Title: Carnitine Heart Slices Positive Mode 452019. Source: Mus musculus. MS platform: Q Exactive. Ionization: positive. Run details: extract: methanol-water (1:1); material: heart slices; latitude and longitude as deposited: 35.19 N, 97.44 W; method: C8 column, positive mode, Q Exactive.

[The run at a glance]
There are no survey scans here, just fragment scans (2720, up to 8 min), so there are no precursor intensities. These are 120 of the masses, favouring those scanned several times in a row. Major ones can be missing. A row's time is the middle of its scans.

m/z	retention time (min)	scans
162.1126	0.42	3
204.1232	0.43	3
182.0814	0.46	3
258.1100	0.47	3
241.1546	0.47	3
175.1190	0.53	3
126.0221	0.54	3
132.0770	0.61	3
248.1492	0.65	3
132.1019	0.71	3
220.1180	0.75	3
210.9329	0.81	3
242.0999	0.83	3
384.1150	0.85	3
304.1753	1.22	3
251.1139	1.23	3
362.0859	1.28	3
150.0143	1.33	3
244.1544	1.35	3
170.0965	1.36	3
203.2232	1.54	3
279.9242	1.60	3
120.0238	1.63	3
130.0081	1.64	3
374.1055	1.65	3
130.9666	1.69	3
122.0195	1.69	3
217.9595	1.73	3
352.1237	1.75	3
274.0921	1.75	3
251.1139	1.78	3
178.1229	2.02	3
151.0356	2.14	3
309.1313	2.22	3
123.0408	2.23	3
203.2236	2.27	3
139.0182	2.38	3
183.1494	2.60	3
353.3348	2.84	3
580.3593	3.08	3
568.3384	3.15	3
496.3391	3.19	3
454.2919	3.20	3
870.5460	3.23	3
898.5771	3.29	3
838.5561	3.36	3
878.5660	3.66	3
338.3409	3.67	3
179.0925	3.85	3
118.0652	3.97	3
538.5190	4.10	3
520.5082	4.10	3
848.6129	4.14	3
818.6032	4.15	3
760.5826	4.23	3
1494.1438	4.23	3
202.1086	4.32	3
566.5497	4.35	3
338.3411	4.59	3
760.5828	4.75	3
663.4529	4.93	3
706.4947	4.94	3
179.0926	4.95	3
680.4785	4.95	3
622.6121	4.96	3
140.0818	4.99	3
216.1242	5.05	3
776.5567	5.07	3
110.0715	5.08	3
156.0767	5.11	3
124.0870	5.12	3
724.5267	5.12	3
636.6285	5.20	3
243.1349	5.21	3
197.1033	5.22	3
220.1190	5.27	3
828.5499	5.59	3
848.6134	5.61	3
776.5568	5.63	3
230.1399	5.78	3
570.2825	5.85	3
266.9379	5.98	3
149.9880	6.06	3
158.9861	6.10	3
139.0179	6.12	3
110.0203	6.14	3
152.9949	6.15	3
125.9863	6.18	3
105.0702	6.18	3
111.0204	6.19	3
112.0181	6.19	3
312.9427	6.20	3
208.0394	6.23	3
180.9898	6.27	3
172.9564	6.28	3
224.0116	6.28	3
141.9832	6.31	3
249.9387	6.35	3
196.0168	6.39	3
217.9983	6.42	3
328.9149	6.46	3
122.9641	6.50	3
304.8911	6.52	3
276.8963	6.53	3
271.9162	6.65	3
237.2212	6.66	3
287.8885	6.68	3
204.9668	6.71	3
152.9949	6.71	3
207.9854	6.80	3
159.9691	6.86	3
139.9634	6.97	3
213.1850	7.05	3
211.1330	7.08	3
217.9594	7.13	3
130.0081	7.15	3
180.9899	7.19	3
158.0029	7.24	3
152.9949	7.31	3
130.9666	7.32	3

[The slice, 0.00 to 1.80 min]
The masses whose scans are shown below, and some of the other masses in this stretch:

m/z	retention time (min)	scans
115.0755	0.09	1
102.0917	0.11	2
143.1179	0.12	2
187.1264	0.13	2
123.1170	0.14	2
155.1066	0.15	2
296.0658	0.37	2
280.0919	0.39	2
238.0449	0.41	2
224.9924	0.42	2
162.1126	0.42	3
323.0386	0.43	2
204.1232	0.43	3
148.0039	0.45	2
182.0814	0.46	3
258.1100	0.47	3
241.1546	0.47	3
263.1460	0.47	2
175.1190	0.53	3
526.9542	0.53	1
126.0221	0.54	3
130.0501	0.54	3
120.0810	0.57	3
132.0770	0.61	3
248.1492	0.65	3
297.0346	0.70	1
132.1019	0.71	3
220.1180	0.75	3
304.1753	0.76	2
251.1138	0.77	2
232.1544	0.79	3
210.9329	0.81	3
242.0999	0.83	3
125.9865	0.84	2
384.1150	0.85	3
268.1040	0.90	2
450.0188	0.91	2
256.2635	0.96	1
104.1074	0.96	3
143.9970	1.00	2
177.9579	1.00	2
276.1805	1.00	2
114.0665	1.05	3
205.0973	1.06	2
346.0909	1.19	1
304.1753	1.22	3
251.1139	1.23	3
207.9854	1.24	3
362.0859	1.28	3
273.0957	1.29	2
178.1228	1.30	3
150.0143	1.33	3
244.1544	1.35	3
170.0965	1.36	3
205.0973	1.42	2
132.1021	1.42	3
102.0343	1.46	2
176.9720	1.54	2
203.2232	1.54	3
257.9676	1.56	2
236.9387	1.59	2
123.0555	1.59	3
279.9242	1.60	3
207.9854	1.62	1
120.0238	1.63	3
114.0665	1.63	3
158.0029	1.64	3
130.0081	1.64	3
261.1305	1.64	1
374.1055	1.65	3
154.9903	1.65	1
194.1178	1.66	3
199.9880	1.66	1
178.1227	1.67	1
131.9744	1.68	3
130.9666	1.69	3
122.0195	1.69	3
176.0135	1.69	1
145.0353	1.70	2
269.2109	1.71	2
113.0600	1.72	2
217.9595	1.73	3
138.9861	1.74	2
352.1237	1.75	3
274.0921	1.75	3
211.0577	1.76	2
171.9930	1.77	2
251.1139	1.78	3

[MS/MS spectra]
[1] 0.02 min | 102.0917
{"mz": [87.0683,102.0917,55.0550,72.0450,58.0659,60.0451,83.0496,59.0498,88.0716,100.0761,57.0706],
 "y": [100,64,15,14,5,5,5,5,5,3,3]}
Ion formula probably C5H12NO+.
Peak assignments: m/z 55.0550 C4H7+ loss of CH5NO; m/z 58.0659 C3H8N+ loss of C2H4O; m/z 59.0498 C3H7O+ loss of C2H5N; m/z 60.0451 C2H6NO+ loss of C3H6; m/z 72.0450 C3H6NO+ loss of C2H6; m/z 102.0917 C5H12NO+ precursor

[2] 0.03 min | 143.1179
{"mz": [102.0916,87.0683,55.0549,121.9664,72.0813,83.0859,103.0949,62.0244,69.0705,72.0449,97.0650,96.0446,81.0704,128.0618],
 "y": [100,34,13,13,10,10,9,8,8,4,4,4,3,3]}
Ion formula probably C7H15N2O+.
Peak assignments: m/z 55.0549 C4H7+ loss of C3H8N2O; m/z 69.0705 C5H9+ loss of C2H6N2O; m/z 72.0449 C3H6NO+ loss of C4H9N; m/z 72.0813 C4H10N+ loss of C3H5NO; m/z 83.0859 C6H11+ loss of CH4N2O; m/z 102.0916 C5H12NO+ loss of C2H3N

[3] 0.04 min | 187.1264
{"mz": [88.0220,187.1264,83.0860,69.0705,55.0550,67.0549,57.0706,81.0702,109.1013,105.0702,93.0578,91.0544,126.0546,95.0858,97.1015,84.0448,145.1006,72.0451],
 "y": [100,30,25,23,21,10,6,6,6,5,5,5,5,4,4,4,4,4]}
Likely 3-cyclohexyl-1,1-dimethylthiourea, CN(C)C(=S)NC1CCCCC1 (C9H18N2S, [M+H]+).
Peak assignments: m/z 55.0550 C4H7+; m/z 57.0706 C4H9+; m/z 67.0549 C5H7+; m/z 69.0705 C5H9+; m/z 81.0702 C6H9+; m/z 83.0860 C6H11+; m/z 88.0220 C3H6NS+ loss of C6H13N; m/z 91.0544 C7H7+; m/z 95.0858 C7H11+ loss of C2H8N2S; m/z 97.1015 C7H13+ loss of C2H6N2S; m/z 109.1013 C8H13+ loss of CH6N2S; m/z 187.1264 C9H19N2S+ precursor
Ranked candidates for C9H18N2S [M+H]+: 3-cyclohexyl-1,1-dimethylthiourea, CN(C)C(=S)NC1CCCCC1: 0.72; not listed: 0.28

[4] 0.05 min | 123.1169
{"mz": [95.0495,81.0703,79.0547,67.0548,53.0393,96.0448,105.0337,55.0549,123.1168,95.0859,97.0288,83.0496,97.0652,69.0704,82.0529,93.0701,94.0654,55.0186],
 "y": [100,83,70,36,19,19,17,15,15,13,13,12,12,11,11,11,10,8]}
Composition C9H15+; not identified further.
Peak assignments: m/z 53.0393 C4H5+ loss of C5H10; m/z 55.0549 C4H7+ loss of C5H8; m/z 67.0548 C5H7+ loss of C4H8; m/z 69.0704 C5H9+ loss of C4H6; m/z 79.0547 C6H7+ loss of C3H8; m/z 81.0703 C6H9+ loss of C3H6; m/z 93.0701 C7H9+ loss of C2H6; m/z 95.0859 C7H11+ loss of C2H4; m/z 123.1168 C9H15+ precursor

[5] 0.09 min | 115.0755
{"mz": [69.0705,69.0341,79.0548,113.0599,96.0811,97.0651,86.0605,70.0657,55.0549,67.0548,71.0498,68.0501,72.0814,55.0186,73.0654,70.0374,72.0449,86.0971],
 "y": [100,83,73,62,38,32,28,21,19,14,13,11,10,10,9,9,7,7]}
Precursor loses H2O to 97.0651, 2 H2O to 79.0548, CH2O2 to 69.0705, C2H6O to 69.0341. By mass alone: 113.0599 C6H9O2+, 97.0651 C6H9O+, 86.0605 C4H8NO+, 73.0654 C4H9O+, 72.0449 C3H6NO+, 71.0498 C4H7O+, 70.0657 C4H8N+, 69.0705 C5H9+, 69.0341 C4H5O+, 68.0501 C4H6N+, 67.0548 C5H7+, 55.0549 C4H7+, 55.0186 C3H3O+. Possible markers: 70.0657 (proline immonium).

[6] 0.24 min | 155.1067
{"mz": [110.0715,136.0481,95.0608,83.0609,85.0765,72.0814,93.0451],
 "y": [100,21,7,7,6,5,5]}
Ion formula probably C9H15O2+. This scan alone may not settle the call.

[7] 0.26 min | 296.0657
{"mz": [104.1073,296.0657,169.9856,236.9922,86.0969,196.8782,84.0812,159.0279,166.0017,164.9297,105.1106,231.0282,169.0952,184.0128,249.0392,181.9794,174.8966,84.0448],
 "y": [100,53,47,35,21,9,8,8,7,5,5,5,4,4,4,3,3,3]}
Tentatively Glycero-3-phosphocholine, C[N+](C)(C)CCOP(=O)([O-])OCC(O)CO (C8H20NO6P, [M+K]+).
Peak assignments: m/z 84.0812 C5H10N+; m/z 86.0969 C5H12N+; m/z 104.1073 C5H14NO+; m/z 236.9922 C5H11KO6P+ loss of C3H9N; m/z 296.0657 C8H20KNO6P+ precursor
Ranked candidates for C8H20NO6P [M+K]+: Glycero-3-phosphocholine, C[N+](C)(C)CCOP(=O)([O-])OCC(O)CO: 0.65; not listed: 0.35

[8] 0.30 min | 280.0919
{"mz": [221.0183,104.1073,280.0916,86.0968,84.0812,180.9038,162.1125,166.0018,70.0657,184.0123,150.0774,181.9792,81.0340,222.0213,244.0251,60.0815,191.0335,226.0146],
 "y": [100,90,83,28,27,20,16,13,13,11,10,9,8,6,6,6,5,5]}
Comes out with scan 7, and the two masses fit one molecule, C8H20NO6P, as [M+K]+ there and [M+Na]+ here. Likely Glycero-3-phosphocholine, C[N+](C)(C)CCOP(=O)([O-])OCC(O)CO (C8H20NO6P, [M+Na]+). Class: Glycerophospholipids.
Peak assignments: m/z 60.0815 C3H10N+ protonated trimethylamine; m/z 70.0657 C4H8N+; m/z 81.0340 C5H5O+; m/z 84.0812 C5H10N+; m/z 86.0968 C5H12N+; m/z 104.1073 C5H14NO+ choline; m/z 162.1125 C7H16NO3+; m/z 221.0183 C5H11NaO6P+ loss of C3H9N; m/z 280.0916 C8H20NNaO6P+ precursor
Ranked candidates for C8H20NO6P [M+Na]+: Glycero-3-phosphocholine, C[N+](C)(C)CCOP(=O)([O-])OCC(O)CO: 0.88; not listed: 0.12

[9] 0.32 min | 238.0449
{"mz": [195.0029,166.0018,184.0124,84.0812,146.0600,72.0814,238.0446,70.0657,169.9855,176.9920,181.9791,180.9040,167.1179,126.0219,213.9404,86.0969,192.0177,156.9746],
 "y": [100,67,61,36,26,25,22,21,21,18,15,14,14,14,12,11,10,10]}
Likely glycerol-3-phosphoethanolamine, NCCOP(=O)(O)OCC(O)CO (C5H14NO6P, [M+Na]+).

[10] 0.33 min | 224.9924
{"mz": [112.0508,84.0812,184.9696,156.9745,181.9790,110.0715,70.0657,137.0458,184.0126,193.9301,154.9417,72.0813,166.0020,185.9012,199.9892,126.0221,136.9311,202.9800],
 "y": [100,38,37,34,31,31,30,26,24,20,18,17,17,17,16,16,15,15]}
Reads as inorganic or metal-containing ion. This scan alone may not settle the call.

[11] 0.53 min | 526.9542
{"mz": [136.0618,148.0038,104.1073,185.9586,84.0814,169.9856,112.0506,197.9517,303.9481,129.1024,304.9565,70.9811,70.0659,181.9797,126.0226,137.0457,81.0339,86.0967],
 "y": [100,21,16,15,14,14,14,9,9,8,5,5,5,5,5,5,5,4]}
By mass alone: 129.1024 C6H13N2O+, 112.0506 C4H6N3O+, 104.1073 C5H14NO+, 84.0814 C5H10N+. Possible markers: 104.1073 (choline).

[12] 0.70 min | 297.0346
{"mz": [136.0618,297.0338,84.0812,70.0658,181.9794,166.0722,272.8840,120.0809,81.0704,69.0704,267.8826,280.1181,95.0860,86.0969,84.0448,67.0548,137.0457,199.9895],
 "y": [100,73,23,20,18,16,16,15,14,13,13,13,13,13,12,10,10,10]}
By mass alone: 95.0860 C7H11+, 86.0969 C5H12N+, 84.0812 C5H10N+, 84.0448 C4H6NO+, 81.0704 C6H9+, 70.0658 C4H8N+, 69.0704 C5H9+, 67.0548 C5H7+. Possible markers: 84.0812 (lysine or pipecolate immonium), 70.0658 (proline immonium).

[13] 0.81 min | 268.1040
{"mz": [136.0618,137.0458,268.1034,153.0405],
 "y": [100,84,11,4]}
Likely Adenosine, Nc1ncnc2c1ncn2C1OC(CO)C(O)C1O or a close isomer (C10H13N5O4, [M+H]+). Class: Purine nucleosides.
Peak assignments: m/z 136.0618 C5H6N5+; m/z 137.0458 C5H5N4O+; m/z 268.1034 C10H14N5O4+ precursor
Ranked candidates for C10H13N5O4 [M+H]+: Adenosine, Nc1ncnc2c1ncn2C1OC(CO)C(O)C1O: 0.45; not listed: 0.55

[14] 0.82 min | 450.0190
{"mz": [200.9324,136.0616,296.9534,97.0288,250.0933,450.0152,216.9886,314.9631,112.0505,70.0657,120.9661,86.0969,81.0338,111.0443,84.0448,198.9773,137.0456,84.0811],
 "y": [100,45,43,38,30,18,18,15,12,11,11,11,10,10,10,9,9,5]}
Composition C10H15N5NaO10P2+; not identified further.

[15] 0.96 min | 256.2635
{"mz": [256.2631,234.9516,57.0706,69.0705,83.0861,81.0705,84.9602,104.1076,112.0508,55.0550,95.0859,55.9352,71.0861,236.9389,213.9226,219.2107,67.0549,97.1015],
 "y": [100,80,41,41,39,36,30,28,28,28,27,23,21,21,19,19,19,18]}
Ion formula probably C16H34NO+.
Peak assignments: m/z 55.0550 C4H7+; m/z 57.0706 C4H9+; m/z 67.0549 C5H7+; m/z 69.0705 C5H9+; m/z 71.0861 C5H11+; m/z 81.0705 C6H9+; m/z 83.0861 C6H11+; m/z 95.0859 C7H11+; m/z 97.1015 C7H13+; m/z 104.1076 C5H14NO+; m/z 256.2631 C16H34NO+ precursor

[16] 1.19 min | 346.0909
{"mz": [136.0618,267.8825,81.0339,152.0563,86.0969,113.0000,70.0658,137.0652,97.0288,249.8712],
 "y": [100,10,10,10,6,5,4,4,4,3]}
Tentatively COP(=O)(O)OC1CC(n2cnc3c(N)ncnc32)OC1CO or a related isomer (C11H16N5O6P, [M+H]+).
Peak assignments: m/z 70.0658 C4H8N+; m/z 81.0339 C5H5O+; m/z 86.0969 C5H12N+; m/z 113.0000 CH6O4P+
Ranked candidates for C11H16N5O6P [M+H]+: COP(=O)(O)OC1CC(n2cnc3c(N)ncnc32)OC1CO: 0.41; COP(=O)(O)OCC1OC(n2cnc3c(N)ncnc32)CC1O: 0.06; not listed: 0.53

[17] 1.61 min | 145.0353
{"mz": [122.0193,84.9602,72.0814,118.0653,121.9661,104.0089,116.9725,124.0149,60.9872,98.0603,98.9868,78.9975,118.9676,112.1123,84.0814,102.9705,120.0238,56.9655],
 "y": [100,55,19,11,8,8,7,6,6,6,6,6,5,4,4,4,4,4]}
Not annotated.

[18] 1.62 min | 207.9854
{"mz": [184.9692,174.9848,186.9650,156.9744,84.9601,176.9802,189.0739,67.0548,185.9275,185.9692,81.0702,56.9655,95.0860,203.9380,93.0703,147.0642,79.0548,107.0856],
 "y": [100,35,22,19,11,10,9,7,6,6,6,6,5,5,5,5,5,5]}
No confident match or formula.

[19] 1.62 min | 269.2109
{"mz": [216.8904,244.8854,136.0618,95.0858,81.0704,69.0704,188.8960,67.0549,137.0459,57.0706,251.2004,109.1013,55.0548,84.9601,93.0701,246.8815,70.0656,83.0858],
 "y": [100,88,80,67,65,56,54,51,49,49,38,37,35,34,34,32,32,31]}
Precursor loses H2O to 251.2004. By mass alone: 109.1013 C8H13+, 95.0858 C7H11+, 93.0701 C7H9+, 83.0858 C6H11+, 81.0704 C6H9+, 69.0704 C5H9+, 67.0549 C5H7+, 57.0706 C4H9+, 55.0548 C4H7+.

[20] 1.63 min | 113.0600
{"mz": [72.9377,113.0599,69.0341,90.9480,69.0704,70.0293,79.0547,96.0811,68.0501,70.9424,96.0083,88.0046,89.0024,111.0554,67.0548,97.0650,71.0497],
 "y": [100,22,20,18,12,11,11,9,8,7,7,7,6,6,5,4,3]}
Ion formula probably C6H9O2+. May be an in-source fragment. Much of the strong signal is not assigned to this ion.

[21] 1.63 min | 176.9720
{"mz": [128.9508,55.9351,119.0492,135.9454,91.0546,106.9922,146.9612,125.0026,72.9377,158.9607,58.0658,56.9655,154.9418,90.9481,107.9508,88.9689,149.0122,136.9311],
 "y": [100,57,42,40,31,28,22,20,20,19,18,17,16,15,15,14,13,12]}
Reads as inorganic or metal-containing ion.

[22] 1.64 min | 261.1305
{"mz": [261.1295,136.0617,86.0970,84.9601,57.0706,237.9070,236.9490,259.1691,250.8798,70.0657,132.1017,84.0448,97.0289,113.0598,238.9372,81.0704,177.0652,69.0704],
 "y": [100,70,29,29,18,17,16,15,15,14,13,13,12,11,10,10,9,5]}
By mass alone: 81.0704 C6H9+, 69.0704 C5H9+, 57.0706 C4H9+.

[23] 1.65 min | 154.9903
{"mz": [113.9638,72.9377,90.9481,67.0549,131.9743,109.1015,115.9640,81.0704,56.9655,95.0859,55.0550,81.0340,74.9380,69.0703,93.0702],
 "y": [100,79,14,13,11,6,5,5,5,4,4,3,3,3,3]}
Reads as iron adduct ion (FeC4H7N2O+).

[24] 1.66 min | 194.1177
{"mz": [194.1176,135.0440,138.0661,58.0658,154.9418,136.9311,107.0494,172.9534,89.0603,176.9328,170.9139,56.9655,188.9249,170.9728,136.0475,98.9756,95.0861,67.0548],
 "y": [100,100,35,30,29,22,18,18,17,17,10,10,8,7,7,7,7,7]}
Likely formula C11H15NO2 ([M+H]+, ion C11H16NO2+).
Peak assignments: m/z 58.0658 C3H8N+; m/z 67.0548 C5H7+; m/z 95.0861 C7H11+ loss of C4H5NO2; m/z 107.0494 C7H7O+ loss of C4H9NO; m/z 135.0440 C8H7O2+ loss of C3H9N; m/z 194.1176 C11H16NO2+ precursor

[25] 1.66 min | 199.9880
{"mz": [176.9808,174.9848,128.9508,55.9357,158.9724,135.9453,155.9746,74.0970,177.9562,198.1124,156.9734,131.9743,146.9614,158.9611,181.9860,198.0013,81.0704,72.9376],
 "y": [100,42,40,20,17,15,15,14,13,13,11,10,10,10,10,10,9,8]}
Reads as inorganic or metal-containing ion.

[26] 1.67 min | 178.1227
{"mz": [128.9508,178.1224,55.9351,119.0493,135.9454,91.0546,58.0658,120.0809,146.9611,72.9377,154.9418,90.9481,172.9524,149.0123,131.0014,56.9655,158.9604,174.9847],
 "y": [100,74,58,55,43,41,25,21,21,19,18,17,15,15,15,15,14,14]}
Ion formula probably C11H16NO+. This scan alone may not settle the call. Much of the strong signal is not assigned to this ion.

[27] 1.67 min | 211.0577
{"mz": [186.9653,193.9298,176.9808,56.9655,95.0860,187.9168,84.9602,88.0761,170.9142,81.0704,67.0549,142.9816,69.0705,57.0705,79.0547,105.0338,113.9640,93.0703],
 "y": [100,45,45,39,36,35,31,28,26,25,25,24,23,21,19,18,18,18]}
By mass alone: 81.0704 C6H9+, 79.0547 C6H7+, 69.0705 C5H9+, 67.0549 C5H7+, 57.0705 C4H9+.

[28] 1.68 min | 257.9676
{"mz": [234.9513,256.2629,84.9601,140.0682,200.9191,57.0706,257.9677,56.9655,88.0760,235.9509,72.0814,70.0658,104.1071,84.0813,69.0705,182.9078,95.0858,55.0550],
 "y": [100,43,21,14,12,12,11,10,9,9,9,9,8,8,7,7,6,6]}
By mass alone: 57.0706 C4H9+, 55.0550 C4H7+.

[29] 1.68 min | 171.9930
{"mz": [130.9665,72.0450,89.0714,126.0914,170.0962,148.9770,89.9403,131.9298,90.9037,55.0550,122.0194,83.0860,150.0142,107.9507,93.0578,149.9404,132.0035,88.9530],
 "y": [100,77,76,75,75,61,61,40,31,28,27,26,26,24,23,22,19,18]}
Reads as inorganic or metal-containing ion. This scan alone may not settle the call.

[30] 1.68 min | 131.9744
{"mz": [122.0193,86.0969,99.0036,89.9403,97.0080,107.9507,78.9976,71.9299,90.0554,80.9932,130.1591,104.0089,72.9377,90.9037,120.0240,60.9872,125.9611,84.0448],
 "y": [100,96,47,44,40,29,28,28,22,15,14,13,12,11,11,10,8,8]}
Unknown.

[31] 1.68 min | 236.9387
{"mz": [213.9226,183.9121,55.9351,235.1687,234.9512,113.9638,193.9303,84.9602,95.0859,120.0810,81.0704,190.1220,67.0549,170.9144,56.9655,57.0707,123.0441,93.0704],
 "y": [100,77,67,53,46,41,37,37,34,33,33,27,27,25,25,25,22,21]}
Reads as inorganic or metal-containing ion. This scan alone may not settle the call.

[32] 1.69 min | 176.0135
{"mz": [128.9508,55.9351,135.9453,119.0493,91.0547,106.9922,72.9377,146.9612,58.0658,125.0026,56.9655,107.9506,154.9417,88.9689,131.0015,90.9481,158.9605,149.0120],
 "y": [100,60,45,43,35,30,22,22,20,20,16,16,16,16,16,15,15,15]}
Reads as inorganic or metal-containing ion.

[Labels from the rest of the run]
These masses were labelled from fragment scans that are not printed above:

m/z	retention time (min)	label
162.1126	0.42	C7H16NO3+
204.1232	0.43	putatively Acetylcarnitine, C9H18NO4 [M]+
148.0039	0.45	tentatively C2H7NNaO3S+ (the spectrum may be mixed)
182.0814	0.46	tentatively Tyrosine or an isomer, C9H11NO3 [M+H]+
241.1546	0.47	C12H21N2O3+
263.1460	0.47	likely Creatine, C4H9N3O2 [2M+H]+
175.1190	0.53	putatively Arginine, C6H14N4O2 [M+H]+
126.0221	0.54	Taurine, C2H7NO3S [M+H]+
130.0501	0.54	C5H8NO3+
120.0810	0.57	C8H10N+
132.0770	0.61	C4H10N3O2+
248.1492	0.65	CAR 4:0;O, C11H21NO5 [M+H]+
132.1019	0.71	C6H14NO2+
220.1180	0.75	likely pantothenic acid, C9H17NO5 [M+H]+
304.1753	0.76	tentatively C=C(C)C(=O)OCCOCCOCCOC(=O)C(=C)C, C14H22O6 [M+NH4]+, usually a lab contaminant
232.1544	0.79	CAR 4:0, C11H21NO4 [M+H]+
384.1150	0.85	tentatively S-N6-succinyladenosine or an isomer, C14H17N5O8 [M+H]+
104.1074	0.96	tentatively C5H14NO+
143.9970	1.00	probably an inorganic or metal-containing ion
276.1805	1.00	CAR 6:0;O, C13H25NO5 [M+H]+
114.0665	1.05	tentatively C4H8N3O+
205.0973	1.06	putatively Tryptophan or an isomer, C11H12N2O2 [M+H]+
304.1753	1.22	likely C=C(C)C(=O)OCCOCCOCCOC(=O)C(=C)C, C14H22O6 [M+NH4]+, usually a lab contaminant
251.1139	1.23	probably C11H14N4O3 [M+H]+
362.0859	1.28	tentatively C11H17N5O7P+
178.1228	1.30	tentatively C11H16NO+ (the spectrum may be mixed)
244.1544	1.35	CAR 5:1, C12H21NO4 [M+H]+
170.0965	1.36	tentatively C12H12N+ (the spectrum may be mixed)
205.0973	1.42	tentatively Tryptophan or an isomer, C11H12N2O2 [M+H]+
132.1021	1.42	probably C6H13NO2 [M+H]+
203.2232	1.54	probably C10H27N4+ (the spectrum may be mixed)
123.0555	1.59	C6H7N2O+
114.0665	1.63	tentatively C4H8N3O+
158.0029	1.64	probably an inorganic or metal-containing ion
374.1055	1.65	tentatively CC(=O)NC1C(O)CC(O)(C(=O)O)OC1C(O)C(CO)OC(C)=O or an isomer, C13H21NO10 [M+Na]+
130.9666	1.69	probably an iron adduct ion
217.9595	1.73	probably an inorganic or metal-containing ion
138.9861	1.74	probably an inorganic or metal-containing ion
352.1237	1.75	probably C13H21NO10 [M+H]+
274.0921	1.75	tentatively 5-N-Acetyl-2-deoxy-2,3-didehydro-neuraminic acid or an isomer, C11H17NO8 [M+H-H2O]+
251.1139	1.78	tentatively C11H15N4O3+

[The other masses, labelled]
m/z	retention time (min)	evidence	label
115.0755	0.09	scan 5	unassigned
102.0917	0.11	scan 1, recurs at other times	tentatively C5H12NO+ (perhaps background, or a peak's tail)
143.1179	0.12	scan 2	tentatively C7H15N2O+
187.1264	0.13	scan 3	likely 3-cyclohexyl-1,1-dimethylthiourea, C9H18N2S [M+H]+
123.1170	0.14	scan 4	C9H15+
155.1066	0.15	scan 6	tentatively C9H15O2+
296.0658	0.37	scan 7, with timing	probably [M+K]+ of the molecule that gives 280.0919 (likely Glycero-3-phosphocholine)
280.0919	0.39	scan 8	likely Glycero-3-phosphocholine, C8H20NO6P [M+Na]+
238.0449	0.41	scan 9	likely glycerol-3-phosphoethanolamine, C5H14NO6P [M+Na]+
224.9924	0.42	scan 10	probably an inorganic or metal-containing ion
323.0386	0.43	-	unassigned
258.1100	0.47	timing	probably [M+H]+ of the molecule that gives 280.0919 (likely Glycero-3-phosphocholine)
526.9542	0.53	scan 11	unassigned
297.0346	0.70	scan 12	unassigned
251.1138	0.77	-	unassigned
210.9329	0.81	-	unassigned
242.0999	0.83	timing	probably [M+Na]+ of the molecule that gives 220.1180 (likely pantothenic acid)
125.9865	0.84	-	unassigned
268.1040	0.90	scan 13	likely Adenosine or an isomer, C10H13N5O4 [M+H]+
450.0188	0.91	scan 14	probably C10H15N5NaO10P2+
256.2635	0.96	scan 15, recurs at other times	tentatively C16H34NO+ (perhaps background, or a peak's tail)
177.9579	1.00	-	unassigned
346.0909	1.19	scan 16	tentatively COP(=O)(O)OC1CC(n2cnc3c(N)ncnc32)OC1CO or an isomer, C11H16N5O6P [M+H]+
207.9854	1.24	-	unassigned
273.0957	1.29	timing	probably [M+Na]+ of the molecule that gives 251.1139 (C11H14N4O3)
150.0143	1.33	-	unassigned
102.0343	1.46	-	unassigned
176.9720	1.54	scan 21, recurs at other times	probably an inorganic or metal-containing ion (perhaps background, or a peak's tail)
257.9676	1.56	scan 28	unassigned
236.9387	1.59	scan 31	probably an inorganic or metal-containing ion
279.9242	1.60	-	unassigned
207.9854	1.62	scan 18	unassigned
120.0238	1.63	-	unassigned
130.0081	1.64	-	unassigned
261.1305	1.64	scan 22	unassigned
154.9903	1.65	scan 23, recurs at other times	probably an iron adduct ion (perhaps background, or a peak's tail)
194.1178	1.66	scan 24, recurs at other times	probably C11H15NO2 [M+H]+ (perhaps background, or a peak's tail)
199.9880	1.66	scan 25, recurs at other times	probably an inorganic or metal-containing ion (perhaps background, or a peak's tail)
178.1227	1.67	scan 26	tentatively C11H16NO+ (the spectrum may be mixed)
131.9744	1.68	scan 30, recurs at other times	unassigned (perhaps background, or a peak's tail)
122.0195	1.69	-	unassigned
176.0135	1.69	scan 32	probably an inorganic or metal-containing ion
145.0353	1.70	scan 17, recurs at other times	unassigned (perhaps background, or a peak's tail)
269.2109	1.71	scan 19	unassigned
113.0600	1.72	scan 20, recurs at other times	tentatively C6H9O2+ (the spectrum may be mixed) (perhaps background, or a peak's tail)
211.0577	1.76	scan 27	unassigned
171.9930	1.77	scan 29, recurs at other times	probably an inorganic or metal-containing ion (perhaps background, or a peak's tail)

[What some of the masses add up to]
- At 0.39 min, 3 masses probably come from one molecule, likely Glycero-3-phosphocholine (C8H20NO6P): 280.0919 [M+Na]+, 258.1100 [M+H]+ and 296.0658 [M+K]+.
- At 0.75 min, 2 masses probably come from one molecule, likely pantothenic acid (C9H17NO5): 220.1180 [M+H]+ and 242.0999 [M+Na]+.
- At 1.23 min, 2 masses probably come from one molecule, C11H14N4O3: 251.1139 [M+H]+ and 273.0957 [M+Na]+.